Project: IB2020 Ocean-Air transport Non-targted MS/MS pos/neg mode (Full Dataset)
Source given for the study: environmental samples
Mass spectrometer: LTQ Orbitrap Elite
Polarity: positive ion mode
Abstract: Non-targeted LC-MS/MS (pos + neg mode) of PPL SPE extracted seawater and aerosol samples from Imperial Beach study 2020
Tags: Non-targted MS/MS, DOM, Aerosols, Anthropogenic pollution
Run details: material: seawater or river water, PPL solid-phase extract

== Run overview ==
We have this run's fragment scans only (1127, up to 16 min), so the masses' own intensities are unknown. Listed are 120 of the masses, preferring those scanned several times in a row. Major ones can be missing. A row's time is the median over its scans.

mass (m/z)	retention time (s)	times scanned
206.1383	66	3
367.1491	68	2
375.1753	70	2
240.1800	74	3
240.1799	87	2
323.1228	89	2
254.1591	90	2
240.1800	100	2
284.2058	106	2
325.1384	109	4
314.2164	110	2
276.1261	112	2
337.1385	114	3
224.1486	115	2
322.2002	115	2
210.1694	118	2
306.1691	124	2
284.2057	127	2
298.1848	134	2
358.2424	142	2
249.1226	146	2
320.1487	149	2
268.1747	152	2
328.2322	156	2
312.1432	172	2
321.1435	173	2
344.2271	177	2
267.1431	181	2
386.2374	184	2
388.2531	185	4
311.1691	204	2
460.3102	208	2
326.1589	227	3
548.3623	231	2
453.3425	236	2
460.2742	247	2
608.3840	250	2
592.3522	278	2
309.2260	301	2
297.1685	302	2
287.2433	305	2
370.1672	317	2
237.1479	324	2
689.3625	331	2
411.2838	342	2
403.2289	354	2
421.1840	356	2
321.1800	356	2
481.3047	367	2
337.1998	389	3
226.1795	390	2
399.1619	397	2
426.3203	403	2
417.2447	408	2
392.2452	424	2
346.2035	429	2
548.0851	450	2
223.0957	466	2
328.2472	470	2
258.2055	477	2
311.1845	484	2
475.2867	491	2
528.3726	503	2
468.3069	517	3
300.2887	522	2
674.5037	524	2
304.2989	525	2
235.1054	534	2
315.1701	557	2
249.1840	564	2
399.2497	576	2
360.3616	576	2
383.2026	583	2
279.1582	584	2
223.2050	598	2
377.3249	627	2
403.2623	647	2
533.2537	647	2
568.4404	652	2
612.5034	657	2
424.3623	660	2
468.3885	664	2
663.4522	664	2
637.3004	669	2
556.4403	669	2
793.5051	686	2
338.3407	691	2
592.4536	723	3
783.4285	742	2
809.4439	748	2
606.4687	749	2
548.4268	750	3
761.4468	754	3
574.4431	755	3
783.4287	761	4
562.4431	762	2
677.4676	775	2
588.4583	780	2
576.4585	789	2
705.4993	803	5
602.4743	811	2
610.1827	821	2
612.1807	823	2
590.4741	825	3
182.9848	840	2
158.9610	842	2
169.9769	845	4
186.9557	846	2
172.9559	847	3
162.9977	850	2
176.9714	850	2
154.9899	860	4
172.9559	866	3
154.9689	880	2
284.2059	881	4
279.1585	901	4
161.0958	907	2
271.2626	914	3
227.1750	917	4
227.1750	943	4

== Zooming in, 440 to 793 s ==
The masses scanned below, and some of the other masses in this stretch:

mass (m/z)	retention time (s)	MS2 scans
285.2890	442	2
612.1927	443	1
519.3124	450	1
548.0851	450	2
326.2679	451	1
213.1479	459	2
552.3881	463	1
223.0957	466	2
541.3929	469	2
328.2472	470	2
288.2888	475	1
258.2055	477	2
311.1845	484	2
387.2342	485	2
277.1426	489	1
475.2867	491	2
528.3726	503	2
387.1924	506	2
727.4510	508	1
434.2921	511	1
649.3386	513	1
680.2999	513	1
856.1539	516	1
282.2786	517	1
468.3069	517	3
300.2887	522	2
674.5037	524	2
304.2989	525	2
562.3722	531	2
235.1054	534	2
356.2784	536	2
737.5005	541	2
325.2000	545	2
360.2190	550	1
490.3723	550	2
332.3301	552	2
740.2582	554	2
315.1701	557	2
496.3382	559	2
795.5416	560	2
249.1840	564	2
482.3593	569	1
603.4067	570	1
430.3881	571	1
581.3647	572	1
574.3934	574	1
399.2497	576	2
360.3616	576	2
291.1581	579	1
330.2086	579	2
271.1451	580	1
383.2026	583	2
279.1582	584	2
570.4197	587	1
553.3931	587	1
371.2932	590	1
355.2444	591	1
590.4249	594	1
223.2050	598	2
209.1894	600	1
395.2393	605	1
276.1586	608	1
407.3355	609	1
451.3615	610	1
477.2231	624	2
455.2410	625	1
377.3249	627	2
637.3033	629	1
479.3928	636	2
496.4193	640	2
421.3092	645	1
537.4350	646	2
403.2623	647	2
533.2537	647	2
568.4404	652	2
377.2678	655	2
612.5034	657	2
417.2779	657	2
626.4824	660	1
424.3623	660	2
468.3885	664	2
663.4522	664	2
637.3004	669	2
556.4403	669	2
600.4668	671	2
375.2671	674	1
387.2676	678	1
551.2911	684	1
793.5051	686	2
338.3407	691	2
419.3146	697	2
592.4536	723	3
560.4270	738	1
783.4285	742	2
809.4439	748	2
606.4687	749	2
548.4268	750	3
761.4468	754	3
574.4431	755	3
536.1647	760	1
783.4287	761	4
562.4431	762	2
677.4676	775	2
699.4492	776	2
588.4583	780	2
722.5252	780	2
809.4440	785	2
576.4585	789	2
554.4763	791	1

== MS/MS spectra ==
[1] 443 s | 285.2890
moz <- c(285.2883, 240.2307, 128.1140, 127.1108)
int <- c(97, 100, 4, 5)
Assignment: Tentatively N-[3-(Dimethylamino)propyl]dodecanamide, CCCCCCCCCCCC(=O)NCCCN(C)C or a related isomer (C17H36N2O, [M+H]+). Confidence 0.66. Class: Fatty Acyls.
Peak assignments: m/z 127.1108 C8H15O+; m/z 240.2307 C15H30NO+; m/z 285.2883 precursor

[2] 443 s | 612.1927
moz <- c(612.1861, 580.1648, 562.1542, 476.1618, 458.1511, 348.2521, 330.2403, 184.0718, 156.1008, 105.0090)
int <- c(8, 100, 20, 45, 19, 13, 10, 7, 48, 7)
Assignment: Mass differences fit CH4O to 580.1648. Fragments with one fitting formula: 156.1008 C8H14NO2+. No confident formula. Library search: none.

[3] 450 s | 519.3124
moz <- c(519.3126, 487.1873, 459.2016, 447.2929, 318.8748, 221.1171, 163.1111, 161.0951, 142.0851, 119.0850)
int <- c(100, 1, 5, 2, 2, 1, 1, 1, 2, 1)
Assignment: Likely formula C24H48O10 ([M+Na]+, ion C24H48NaO10+). This ion alone may not settle the call. Confidence 0.78.
Peak assignments: m/z 119.0850 C9H11+; m/z 161.0951 C11H13O+; m/z 163.1111 C11H15O+; m/z 447.2929 C23H43O8+; m/z 519.3126 precursor

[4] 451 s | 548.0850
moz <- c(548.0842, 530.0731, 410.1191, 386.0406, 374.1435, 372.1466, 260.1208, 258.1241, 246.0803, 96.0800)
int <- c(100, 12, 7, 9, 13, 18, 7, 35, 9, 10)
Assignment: Mass differences fit H2O to 530.0731. Fragments with one fitting formula: 96.0800 C6H10N+. No confident formula. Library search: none.

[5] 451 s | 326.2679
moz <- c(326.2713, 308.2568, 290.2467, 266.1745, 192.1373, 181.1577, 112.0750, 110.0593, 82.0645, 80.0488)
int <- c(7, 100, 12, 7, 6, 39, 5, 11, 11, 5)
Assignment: The ion is C19H36NO3+. Confidence 0.99.
Peak assignments: m/z 80.0488 C5H6N+; m/z 82.0645 C5H8N+; m/z 110.0593 C6H8NO+; m/z 112.0750 C6H10NO+; m/z 181.1577 C12H21O+; m/z 290.2467 C19H32NO+; m/z 308.2568 C19H34NO2+

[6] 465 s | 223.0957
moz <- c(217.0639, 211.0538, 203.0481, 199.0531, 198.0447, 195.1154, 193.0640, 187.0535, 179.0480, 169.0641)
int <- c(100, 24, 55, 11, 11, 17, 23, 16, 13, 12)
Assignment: The ion is C12H15O4+. This scan alone may not settle the call.

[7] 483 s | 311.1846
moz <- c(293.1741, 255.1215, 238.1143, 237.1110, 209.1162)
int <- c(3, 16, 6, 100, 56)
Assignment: Likely formula C17H26O5 ([M+H]+, ion C17H27O5+). Confidence 0.83.
Peak assignments: m/z 209.1162 C12H17O3+; m/z 237.1110 C13H17O4+; m/z 255.1215 C13H19O5+

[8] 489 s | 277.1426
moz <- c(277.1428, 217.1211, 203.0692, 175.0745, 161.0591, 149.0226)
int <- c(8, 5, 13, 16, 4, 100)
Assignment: The ion is C16H21O4+. Confidence 1.00.
Peak assignments: m/z 149.0226 C8H5O3+; m/z 161.0591 C10H9O2+; m/z 175.0745 C11H11O2+; m/z 203.0692 C12H11O3+; m/z 217.1211 C14H17O2+; m/z 277.1428 precursor

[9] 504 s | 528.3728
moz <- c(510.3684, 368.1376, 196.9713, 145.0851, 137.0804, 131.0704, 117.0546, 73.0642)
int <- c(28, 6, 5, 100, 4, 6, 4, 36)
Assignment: Likely formula C25H50O10 ([M+NH4]+, ion C25H54NO10+). This scan alone may not settle the call. Confidence 0.78.
Peak assignments: m/z 73.0642 C4H9O+; m/z 131.0704 C6H11O3+; m/z 145.0851 C7H13O3+

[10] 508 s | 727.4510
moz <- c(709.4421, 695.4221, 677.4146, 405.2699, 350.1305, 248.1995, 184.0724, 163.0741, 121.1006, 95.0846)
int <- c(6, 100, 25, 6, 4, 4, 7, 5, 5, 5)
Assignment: Mass differences fit CH4O to 695.4221. Fragments with one fitting formula: 121.1006 C9H13+. No confident formula. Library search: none.

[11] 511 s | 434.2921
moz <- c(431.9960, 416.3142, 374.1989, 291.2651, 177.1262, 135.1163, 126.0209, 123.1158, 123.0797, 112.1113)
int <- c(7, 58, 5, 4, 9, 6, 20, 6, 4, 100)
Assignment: Fragments with one fitting formula: 135.1163 C10H15+, 123.1158 C9H15+, 112.1113 C7H14N+. No confident formula. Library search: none.

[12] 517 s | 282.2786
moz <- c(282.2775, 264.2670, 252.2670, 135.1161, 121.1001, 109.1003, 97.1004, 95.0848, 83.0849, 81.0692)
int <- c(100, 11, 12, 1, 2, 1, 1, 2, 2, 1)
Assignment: The ion is C18H36NO+. Confidence 1.00.
Peak assignments: m/z 81.0692 C6H9+; m/z 83.0849 C6H11+; m/z 95.0848 C7H11+; m/z 97.1004 C7H13+; m/z 109.1003 C8H13+; m/z 121.1001 C9H13+; m/z 135.1161 C10H15+; m/z 252.2670 C17H34N+; m/z 264.2670 C18H34N+; m/z 282.2775 precursor

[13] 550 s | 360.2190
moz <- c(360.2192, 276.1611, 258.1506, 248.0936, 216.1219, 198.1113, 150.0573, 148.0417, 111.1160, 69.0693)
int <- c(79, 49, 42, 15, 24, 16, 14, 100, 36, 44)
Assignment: Likely formula C18H33NO4S ([M+H]+, ion C18H34NO4S+). Confidence 0.81.
Peak assignments: m/z 69.0693 C5H9+; m/z 111.1160 C8H15+; m/z 148.0417 C5H10NO2S+; m/z 150.0573 C5H12NO2S+; m/z 198.1113 C10H16NO3+; m/z 216.1219 C10H18NO4+; m/z 248.0936 C10H18NO4S+; m/z 258.1506 C13H24NO2S+; m/z 276.1611 C13H26NO3S+; m/z 360.2192 precursor

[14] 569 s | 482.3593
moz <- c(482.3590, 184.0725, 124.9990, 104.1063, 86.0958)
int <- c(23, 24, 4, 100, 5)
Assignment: Likely the lipid LPC O-16:0 (C24H52NO6P, [M+H]+). Confidence 0.84.
Peak assignments: m/z 86.0958 C5H12N+; m/z 104.1063 C5H14NO+; m/z 184.0725 C5H15NO4P+; m/z 482.3590 precursor

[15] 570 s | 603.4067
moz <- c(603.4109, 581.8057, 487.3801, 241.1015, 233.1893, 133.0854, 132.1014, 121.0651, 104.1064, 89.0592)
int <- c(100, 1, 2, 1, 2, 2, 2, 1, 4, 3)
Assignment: Fragments with one fitting formula: 133.0854 C6H13O3+, 132.1014 C6H14NO2+, 104.1064 C5H14NO+, 89.0592 C4H9O2+. No confident formula. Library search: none.

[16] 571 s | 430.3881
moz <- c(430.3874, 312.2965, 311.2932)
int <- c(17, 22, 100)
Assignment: Best ion formula, uncertain: C25H52NO4+. Confidence 0.80.
Peak assignments: m/z 311.2932 C20H39O2+; m/z 430.3874 precursor
Chance of each structure: bis(2-hydroxyethyl)-methyl-(2-octadecanoyloxyethyl)azanium, CCCCCCCCCCCCCCCCCC(=O)OCC[N+](C)(CCO)CCO as [M]+ 23%; 2-(2-prop-2-enoxyethoxy)ethyl octadecanoate, C=CCOCCOCCOC(=O)CCCCCCCCCCCCCCCCC as [M+NH4]+ 7%; something else 70%

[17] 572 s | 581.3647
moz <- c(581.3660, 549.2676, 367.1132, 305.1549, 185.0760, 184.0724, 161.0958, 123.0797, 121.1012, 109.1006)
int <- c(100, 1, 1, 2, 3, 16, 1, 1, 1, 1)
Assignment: Fragments with one fitting formula: 123.0797 C8H11O+, 109.1006 C8H13+. No confident formula. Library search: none.

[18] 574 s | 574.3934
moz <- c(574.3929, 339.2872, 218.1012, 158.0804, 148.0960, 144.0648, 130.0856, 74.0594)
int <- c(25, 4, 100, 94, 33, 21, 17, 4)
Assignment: Formula candidates: C30H56NO9+, score 0.82. Under C30H56NO9+: assigned ions: 339.2872 C21H39O3+, 218.1012 C9H16NO5+, 158.0804 C7H12NO3+. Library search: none.

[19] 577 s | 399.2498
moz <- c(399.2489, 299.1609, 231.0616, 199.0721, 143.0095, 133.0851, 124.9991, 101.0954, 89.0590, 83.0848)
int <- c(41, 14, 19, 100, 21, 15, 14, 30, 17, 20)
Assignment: Likely Tri(butoxyethyl)phosphate, CCCCOCCOP(=O)(OCCOCCCC)OCCOCCCC (C18H39O7P, [M+H]+). This scan alone may not settle the call. Confidence 0.88.
Peak assignments: m/z 83.0848 C6H11+; m/z 89.0590 C4H9O2+; m/z 101.0954 C6H13O+ from *CCOCCCC; m/z 124.9991 C2H6O4P+; m/z 133.0851 C6H13O3+; m/z 143.0095 C2H8O5P+; m/z 199.0721 C6H16O5P+; m/z 231.0616 C6H16O7P+; m/z 299.1609 C12H28O6P+ from *OP(=O)(OCCOCCCC)OCCOCCCC; m/z 399.2489 precursor
Chance of each structure for C18H39O7P [M+H]+: Tri(butoxyethyl)phosphate, CCCCOCCOP(=O)(OCCOCCCC)OCCOCCCC 88%; something else 12%

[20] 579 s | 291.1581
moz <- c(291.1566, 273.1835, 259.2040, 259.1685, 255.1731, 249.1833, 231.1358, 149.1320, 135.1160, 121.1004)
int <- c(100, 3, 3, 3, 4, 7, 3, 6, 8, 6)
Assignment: The ion is C17H23O4+. Confidence 0.97.
Peak assignments: m/z 121.1004 C9H13+; m/z 135.1160 C10H15+; m/z 149.1320 C11H17+; m/z 231.1358 C15H19O2+; m/z 291.1566 precursor

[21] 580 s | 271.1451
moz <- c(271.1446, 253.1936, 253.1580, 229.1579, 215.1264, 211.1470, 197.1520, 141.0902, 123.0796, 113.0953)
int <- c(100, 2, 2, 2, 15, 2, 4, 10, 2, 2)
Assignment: Best ion formula, uncertain: C14H24O3P+. The call may need more than this one scan.

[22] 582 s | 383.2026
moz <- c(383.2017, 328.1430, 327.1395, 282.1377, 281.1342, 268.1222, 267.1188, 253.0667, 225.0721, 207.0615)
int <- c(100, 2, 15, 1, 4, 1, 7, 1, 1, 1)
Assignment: Likely Tributyl citrate, CCCCOC(=O)CC(O)(CC(=O)OCCCC)C(=O)OCCCC (C18H32O7, [M+Na]+). Confidence 0.86.
Peak assignments: m/z 207.0615 C9H12NaO4+; m/z 253.0667 C10H14NaO6+; m/z 267.1188 C12H20NaO5+; m/z 281.1342 C13H22NaO5+; m/z 327.1395 C14H24NaO7+; m/z 383.2017 precursor
Chance of each structure for C18H32O7 [M+Na]+: Tributyl citrate, CCCCOC(=O)CC(O)(CC(=O)OCCCC)C(=O)OCCCC 86%; tris(2-methylpropyl) 2-hydroxypropane-1,2,3-tricarboxylate, CC(C)COC(=O)CC(O)(CC(=O)OCC(C)C)C(=O)OCC(C)C 6%; something else 8%

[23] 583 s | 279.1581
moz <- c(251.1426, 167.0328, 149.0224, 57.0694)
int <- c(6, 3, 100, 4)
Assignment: Likely formula C16H22O4 ([M+H]+, ion C16H23O4+). Confidence 0.98.
Peak assignments: m/z 149.0224 C8H5O3+

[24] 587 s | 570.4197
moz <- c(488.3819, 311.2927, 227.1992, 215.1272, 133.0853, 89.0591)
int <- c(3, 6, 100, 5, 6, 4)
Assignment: Likely formula C28H56O10 ([M+NH4]+, ion C28H60NO10+). Confidence 0.99.
Peak assignments: m/z 133.0853 C6H13O3+; m/z 215.1272 C11H19O4+; m/z 227.1992 C14H27O2+; m/z 311.2927 C20H39O2+
Chance of each structure for C28H56O10 [M+NH4]+: CCCCCCCCCCCC(=O)OCCOCCOCCOCCOCCOCCOCCOCCO 46%; something else 54%

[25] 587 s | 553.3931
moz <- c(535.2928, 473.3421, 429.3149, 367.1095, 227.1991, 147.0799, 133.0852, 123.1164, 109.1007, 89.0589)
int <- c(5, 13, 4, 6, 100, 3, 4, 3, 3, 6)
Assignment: Comes out with scan 24, and together they fit one molecule, C28H56O10, as [M+NH4]+ there and [M+H]+ here. So this ion is probably C28H57O10+.
Peak assignments: m/z 89.0589 C4H9O2+; m/z 227.1991 C14H27O2+
Chance of each structure for C28H56O10 [M+H]+: CCCCCCCCCCCC(=O)OCCOCCOCCOCCOCCOCCOCCOCCO 27%; something else 73%

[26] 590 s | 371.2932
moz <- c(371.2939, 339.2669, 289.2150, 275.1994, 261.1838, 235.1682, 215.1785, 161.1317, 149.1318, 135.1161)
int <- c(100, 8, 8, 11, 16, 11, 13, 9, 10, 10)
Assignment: [M+H-2H2O]+ of C25H42O4; probably Methyl Deoxycholate, COC(=O)CCC(C)C1CCC2C3CCC4CC(O)CCC4(C)C3CC(O)C12C or a near isomer. Confidence 0.72.
Peak assignments: m/z 135.1161 C10H15+; m/z 149.1318 C11H17+; m/z 161.1317 C12H17+; m/z 215.1785 C16H23+; m/z 235.1682 C15H23O2+; m/z 261.1838 C17H25O2+; m/z 275.1994 C18H27O2+; m/z 289.2150 C19H29O2+; m/z 339.2669 C24H35O+; m/z 371.2939 precursor
Chance of each structure for C25H42O4 [M+H-2H2O]+: Methyl Deoxycholate, COC(=O)CCC(C)C1CCC2C3CCC4CC(O)CCC4(C)C3CC(O)C12C 23%; something else 77%

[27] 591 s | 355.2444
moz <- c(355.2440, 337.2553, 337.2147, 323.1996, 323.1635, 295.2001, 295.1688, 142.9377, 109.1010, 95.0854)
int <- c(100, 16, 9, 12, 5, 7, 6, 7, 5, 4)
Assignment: Fragments with one fitting formula: 109.1010 C8H13+, 95.0854 C7H11+. No confident formula. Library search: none.

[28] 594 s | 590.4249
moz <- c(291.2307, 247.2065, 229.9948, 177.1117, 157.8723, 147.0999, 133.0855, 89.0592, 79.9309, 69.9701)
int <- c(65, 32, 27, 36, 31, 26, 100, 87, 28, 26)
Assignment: Tentatively CCCCCCCCCc1ccc(OCCOCCOCCOCCOCCOCCOCCOCCO)cc1 (C31H56O9, [M+NH4]+). Confidence 0.58.
Peak assignments: m/z 147.0999 C7H15O3+; m/z 291.2307 C19H31O2+
Chance of each structure for C31H56O9 [M+NH4]+: CCCCCCCCCc1ccc(OCCOCCOCCOCCOCCOCCOCCOCCO)cc1 58%; something else 42%

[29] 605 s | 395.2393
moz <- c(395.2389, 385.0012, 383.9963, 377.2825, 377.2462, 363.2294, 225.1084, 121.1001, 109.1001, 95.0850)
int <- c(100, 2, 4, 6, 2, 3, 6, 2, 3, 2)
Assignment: Best ion formula, uncertain: C20H36NaO6+. This scan alone may not settle the call. Confidence 0.81.
Peak assignments: m/z 95.0850 C7H11+; m/z 109.1001 C8H13+; m/z 121.1001 C9H13+; m/z 225.1084 C10H18NaO4+; m/z 395.2389 precursor

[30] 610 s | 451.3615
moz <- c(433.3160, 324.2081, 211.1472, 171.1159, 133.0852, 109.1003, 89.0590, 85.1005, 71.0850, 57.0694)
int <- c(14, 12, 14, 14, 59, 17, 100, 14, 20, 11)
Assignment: Likely formula C24H50O7 ([M+H]+, ion C24H51O7+). Confidence 0.75.
Peak assignments: m/z 57.0694 C4H9+; m/z 71.0850 C5H11+; m/z 85.1005 C6H13+; m/z 109.1003 C8H13+; m/z 171.1159 C13H15+; m/z 211.1472 C16H19+
Chance of each structure for C24H50O7 [M+H]+: Hexaethylene glycol monododecyl ether, CCCCCCCCCCCCOCCOCCOCCOCCOCCOCCO 46%; CCCCCCCCCCCCC(O)COCCOCCOCCOCCOCCO 3%; something else 51%

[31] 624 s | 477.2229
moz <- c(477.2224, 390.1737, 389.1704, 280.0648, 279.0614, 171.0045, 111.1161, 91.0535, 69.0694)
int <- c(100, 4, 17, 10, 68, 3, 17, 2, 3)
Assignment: Tentatively CC(C)C(=O)OCC(C)(C)C(OC(=O)c1ccccc1C(=O)OCc1ccccc1)C(C)C or a related isomer (C27H34O6, [M+Na]+). Confidence 0.56.
Peak assignments: m/z 69.0694 C5H9+; m/z 111.1161 C8H15+; m/z 279.0614 C15H12NaO4+; m/z 389.1704 C23H26NaO4+; m/z 477.2224 precursor

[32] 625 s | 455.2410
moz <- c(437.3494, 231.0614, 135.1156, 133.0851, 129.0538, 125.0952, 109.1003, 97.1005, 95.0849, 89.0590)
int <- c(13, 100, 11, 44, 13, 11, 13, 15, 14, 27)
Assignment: Appears at about the same time as scan 31, and the two masses fit one molecule, C27H34O6, as [M+Na]+ there and [M+H]+ here. The ion is then C27H35O6+.
Peak assignments: m/z 95.0849 C7H11+; m/z 97.1005 C7H13+; m/z 109.1003 C8H13+; m/z 125.0952 C8H13O+; m/z 129.0538 C6H9O3+; m/z 135.1156 C10H15+

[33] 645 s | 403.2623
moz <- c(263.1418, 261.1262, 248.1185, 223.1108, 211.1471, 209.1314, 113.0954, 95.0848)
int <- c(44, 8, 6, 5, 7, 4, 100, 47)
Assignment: Best ion formula, uncertain: C28H35O2+. This ion alone may not settle the call. Confidence 0.64.
Peak assignments: m/z 95.0848 C7H11+; m/z 113.0954 C7H13O+; m/z 209.1314 C16H17+; m/z 211.1471 C16H19+; m/z 223.1108 C16H15O+; m/z 261.1262 C19H17O+; m/z 263.1418 C19H19O+

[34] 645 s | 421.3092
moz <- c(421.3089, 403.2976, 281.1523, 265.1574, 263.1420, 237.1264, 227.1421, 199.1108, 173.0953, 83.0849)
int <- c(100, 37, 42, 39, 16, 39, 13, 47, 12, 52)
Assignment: The ion is C29H41O2+. Confidence 0.94.
Peak assignments: m/z 83.0849 C6H11+; m/z 173.0953 C12H13O+; m/z 199.1108 C14H15O+; m/z 227.1421 C16H19O+; m/z 237.1264 C17H17O+; m/z 263.1420 C19H19O+; m/z 265.1574 C19H21O+; m/z 281.1523 C19H21O2+; m/z 403.2976 C29H39O+; m/z 421.3089 precursor

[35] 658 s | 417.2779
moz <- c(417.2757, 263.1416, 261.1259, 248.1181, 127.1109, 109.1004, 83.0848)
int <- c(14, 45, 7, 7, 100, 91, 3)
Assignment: Formula only (level 4): ion C29H37O2+; adduct uncertain.
Peak assignments: m/z 109.1004 C8H13+; m/z 127.1109 C8H15O+; m/z 261.1259 C19H17O+; m/z 263.1416 C19H19O+; m/z 417.2757 precursor

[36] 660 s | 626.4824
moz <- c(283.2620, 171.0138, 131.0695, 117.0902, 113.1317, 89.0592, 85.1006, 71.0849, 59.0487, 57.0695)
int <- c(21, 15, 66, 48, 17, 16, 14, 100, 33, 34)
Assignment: Likely formula C32H64O10 ([M+NH4]+, ion C32H68NO10+). Confidence 0.97.
Peak assignments: m/z 57.0695 C4H9+; m/z 59.0487 C3H7O+; m/z 71.0849 C5H11+; m/z 85.1006 C6H13+; m/z 89.0592 C4H9O2+; m/z 113.1317 C8H17+; m/z 117.0902 C6H13O2+; m/z 131.0695 C6H11O3+; m/z 283.2620 C18H35O2+

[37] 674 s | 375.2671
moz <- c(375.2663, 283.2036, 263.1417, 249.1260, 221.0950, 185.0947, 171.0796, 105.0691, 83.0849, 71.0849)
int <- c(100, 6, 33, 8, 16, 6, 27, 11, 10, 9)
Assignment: Best ion formula, uncertain: C27H35O+. Confidence 0.76.
Peak assignments: m/z 71.0849 C5H11+; m/z 83.0849 C6H11+; m/z 105.0691 C8H9+; m/z 171.0796 C12H11O+; m/z 185.0947 C13H13O+; m/z 221.0950 C16H13O+; m/z 249.1260 C18H17O+; m/z 263.1417 C19H19O+; m/z 283.2036 C20H27O+; m/z 375.2663 precursor

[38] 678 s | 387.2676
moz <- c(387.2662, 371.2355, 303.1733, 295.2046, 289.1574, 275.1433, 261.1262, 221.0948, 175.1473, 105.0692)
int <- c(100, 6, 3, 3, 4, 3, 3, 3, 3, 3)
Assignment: Level 4: C28H35O+.
Peak assignments: m/z 105.0692 C8H9+; m/z 175.1473 C13H19+; m/z 221.0948 C16H13O+; m/z 261.1262 C19H17O+; m/z 289.1574 C21H21O+; m/z 295.2046 C21H27O+; m/z 303.1733 C22H23O+; m/z 371.2355 C27H31O+; m/z 387.2662 precursor

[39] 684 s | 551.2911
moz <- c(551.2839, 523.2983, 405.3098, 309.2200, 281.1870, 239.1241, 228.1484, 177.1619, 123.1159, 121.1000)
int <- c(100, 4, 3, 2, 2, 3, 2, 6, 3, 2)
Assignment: Fragments with one fitting formula: 123.1159 C9H15+, 121.1000 C9H13+. No confident formula. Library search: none.

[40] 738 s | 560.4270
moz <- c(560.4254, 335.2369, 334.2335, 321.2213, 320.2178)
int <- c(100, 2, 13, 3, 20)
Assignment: Likely formula C32H59NO5 ([M+Na]+, ion C32H59NNaO5+). Confidence 0.96. Class: Carboxylic acids and derivatives.
Peak assignments: m/z 320.2178 C17H31NNaO3+; m/z 334.2335 C18H33NNaO3+; m/z 560.4254 precursor
Chance of each structure for C32H59NO5 [M+Na]+: 2-[8-[(Z)-tetradec-9-enoyl]oxyhexadecanoylamino]acetic acid, CCCCC=CCCCCCCCC(=O)OC(CCCCCCCC)CCCCCCC(=O)NCC(=O)O 25%; CC(C)CCCCCCC=CCCC(=O)OC(CCCCCCCCCCC(C)C)CC(=O)NCC(=O)O (in silico) 5%; something else 70%

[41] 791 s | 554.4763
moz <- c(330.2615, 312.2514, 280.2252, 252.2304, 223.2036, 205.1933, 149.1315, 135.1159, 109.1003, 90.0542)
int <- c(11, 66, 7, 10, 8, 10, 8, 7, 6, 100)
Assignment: The ion is C33H64NO5+. Confidence 1.00.
Peak assignments: m/z 90.0542 C3H8NO2+; m/z 109.1003 C8H13+; m/z 135.1159 C10H15+; m/z 149.1315 C11H17+; m/z 205.1933 C15H25+; m/z 223.2036 C15H27O+; m/z 252.2304 C16H30NO+; m/z 280.2252 C17H30NO2+; m/z 312.2514 C18H34NO3+; m/z 330.2615 C18H36NO4+

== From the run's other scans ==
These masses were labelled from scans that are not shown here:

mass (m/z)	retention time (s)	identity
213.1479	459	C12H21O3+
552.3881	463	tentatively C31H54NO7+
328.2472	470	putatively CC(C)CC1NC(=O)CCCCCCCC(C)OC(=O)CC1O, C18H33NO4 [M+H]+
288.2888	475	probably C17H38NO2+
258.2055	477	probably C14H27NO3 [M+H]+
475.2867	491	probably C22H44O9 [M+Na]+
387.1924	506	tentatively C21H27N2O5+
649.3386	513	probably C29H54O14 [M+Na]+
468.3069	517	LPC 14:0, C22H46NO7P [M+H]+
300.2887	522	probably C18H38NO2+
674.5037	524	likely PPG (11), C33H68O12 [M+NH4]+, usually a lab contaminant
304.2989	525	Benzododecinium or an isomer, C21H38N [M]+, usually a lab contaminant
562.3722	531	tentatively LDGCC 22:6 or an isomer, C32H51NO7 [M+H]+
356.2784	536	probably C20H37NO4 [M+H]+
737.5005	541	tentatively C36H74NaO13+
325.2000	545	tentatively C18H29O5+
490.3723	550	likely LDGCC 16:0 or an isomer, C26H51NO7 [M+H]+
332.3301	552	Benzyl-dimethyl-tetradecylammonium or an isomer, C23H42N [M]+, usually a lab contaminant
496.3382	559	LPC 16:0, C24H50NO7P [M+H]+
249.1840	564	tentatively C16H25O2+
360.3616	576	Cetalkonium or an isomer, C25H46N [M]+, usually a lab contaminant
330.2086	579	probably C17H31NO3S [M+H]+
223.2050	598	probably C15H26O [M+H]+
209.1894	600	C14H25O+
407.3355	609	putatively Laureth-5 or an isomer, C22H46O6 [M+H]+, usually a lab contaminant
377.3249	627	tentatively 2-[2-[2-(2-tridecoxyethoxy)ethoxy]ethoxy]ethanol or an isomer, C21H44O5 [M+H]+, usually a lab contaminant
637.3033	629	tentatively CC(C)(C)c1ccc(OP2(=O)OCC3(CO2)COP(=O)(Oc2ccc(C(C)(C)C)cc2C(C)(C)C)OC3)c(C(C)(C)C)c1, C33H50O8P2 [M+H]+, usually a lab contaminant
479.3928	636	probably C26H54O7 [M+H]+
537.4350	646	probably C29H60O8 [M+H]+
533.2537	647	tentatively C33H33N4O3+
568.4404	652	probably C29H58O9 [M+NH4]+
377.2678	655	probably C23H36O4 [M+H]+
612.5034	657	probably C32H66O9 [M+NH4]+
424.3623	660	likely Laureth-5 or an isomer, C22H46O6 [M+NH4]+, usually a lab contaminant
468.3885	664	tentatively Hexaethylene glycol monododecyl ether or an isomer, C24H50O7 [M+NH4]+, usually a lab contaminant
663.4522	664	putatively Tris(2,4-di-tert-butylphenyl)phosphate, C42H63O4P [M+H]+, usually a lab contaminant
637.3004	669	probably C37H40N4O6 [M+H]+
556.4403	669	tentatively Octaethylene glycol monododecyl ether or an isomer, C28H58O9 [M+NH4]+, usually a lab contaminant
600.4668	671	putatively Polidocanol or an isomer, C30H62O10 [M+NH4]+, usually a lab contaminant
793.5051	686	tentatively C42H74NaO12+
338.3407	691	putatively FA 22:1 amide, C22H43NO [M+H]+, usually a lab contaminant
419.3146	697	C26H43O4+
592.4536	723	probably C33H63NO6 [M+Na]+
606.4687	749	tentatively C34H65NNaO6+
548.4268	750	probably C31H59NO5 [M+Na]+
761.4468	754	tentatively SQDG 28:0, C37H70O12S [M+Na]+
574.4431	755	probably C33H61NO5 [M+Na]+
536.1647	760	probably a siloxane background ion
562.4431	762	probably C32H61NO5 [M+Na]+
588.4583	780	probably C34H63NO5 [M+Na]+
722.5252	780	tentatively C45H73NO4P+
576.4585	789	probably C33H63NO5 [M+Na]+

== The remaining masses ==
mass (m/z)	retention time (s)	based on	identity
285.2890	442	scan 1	tentatively N-[3-(Dimethylamino)propyl]dodecanamide or an isomer, C17H36N2O [M+H]+, usually a lab contaminant
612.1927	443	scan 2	unassigned
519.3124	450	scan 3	probably C24H48O10 [M+Na]+
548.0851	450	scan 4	unassigned
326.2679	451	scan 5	C19H36NO3+
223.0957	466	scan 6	probably C12H15O4+
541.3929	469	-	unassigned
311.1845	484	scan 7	probably C17H26O5 [M+H]+
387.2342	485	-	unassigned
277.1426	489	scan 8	C16H21O4+
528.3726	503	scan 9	probably C25H50O10 [M+NH4]+
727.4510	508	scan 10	unassigned
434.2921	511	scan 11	unassigned
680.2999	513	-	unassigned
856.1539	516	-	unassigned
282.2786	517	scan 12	C18H36NO+
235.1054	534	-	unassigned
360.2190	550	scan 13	probably C18H33NO4S [M+H]+
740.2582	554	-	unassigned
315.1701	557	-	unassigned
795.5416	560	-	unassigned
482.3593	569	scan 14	likely LPC O-16:0, C24H52NO6P [M+H]+
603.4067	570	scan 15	unassigned
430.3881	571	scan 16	tentatively C25H52NO4+
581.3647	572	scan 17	unassigned
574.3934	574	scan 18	unassigned
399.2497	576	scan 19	likely Tri(butoxyethyl)phosphate, C18H39O7P [M+H]+, usually a lab contaminant
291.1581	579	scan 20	C17H23O4+
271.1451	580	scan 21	tentatively C14H24O3P+
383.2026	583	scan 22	likely Tributyl citrate, C18H32O7 [M+Na]+, usually a lab contaminant
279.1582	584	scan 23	probably C16H22O4 [M+H]+
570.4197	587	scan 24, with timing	probably [M+NH4]+ of the molecule that gives 553.3931 (C28H56O10)
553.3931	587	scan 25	probably C28H56O10 [M+H]+
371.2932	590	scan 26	likely Methyl Deoxycholate or an isomer, C25H42O4 [M+H-2H2O]+
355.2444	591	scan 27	unassigned
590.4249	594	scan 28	tentatively CCCCCCCCCc1ccc(OCCOCCOCCOCCOCCOCCOCCOCCO)cc1, C31H56O9 [M+NH4]+, usually a lab contaminant
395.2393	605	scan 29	tentatively C20H36NaO6+
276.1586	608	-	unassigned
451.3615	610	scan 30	probably C24H50O7 [M+H]+
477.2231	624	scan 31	tentatively CC(C)C(=O)OCC(C)(C)C(OC(=O)c1ccccc1C(=O)OCc1ccccc1)C(C)C or an isomer, C27H34O6 [M+Na]+, usually a lab contaminant
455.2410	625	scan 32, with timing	probably [M+H]+ of the molecule that gives 477.2231 (C27H34O6), usually a lab contaminant
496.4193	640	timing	probably [M+NH4]+ of the molecule that gives 479.3928 (C26H54O7)
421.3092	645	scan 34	C29H41O2+
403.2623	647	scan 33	tentatively C28H35O2+
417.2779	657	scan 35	C29H37O2+
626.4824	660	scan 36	probably C32H64O10 [M+NH4]+
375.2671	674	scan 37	tentatively C27H35O+
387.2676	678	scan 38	C28H35O+
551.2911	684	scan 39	unassigned
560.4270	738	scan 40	probably C32H59NO5 [M+Na]+
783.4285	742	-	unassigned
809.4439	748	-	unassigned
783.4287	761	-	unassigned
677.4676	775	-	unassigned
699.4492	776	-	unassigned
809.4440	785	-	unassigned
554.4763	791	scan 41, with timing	probably [M+H]+ of the molecule that gives 576.4585 (C33H63NO5)

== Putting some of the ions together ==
- At 587 s, 2 masses probably come from one molecule, C28H56O10: 553.3931 [M+H]+ and 570.4197 [M+NH4]+.
- At 624 s, 2 masses probably come from one molecule, tentatively CC(C)C(=O)OCC(C)(C)C(OC(=O)c1ccccc1C(=O)OCc1ccccc1)C(C)C or an isomer (C27H34O6), usually a lab contaminant: 477.2231 [M+Na]+ and 455.2410 [M+H]+.
- At 636 s, 2 masses probably come from one molecule, C26H54O7: 479.3928 [M+H]+ and 496.4193 [M+NH4]+.
- At 789 s, 2 masses probably come from one molecule, C33H63NO5: 576.4585 [M+Na]+ and 554.4763 [M+H]+.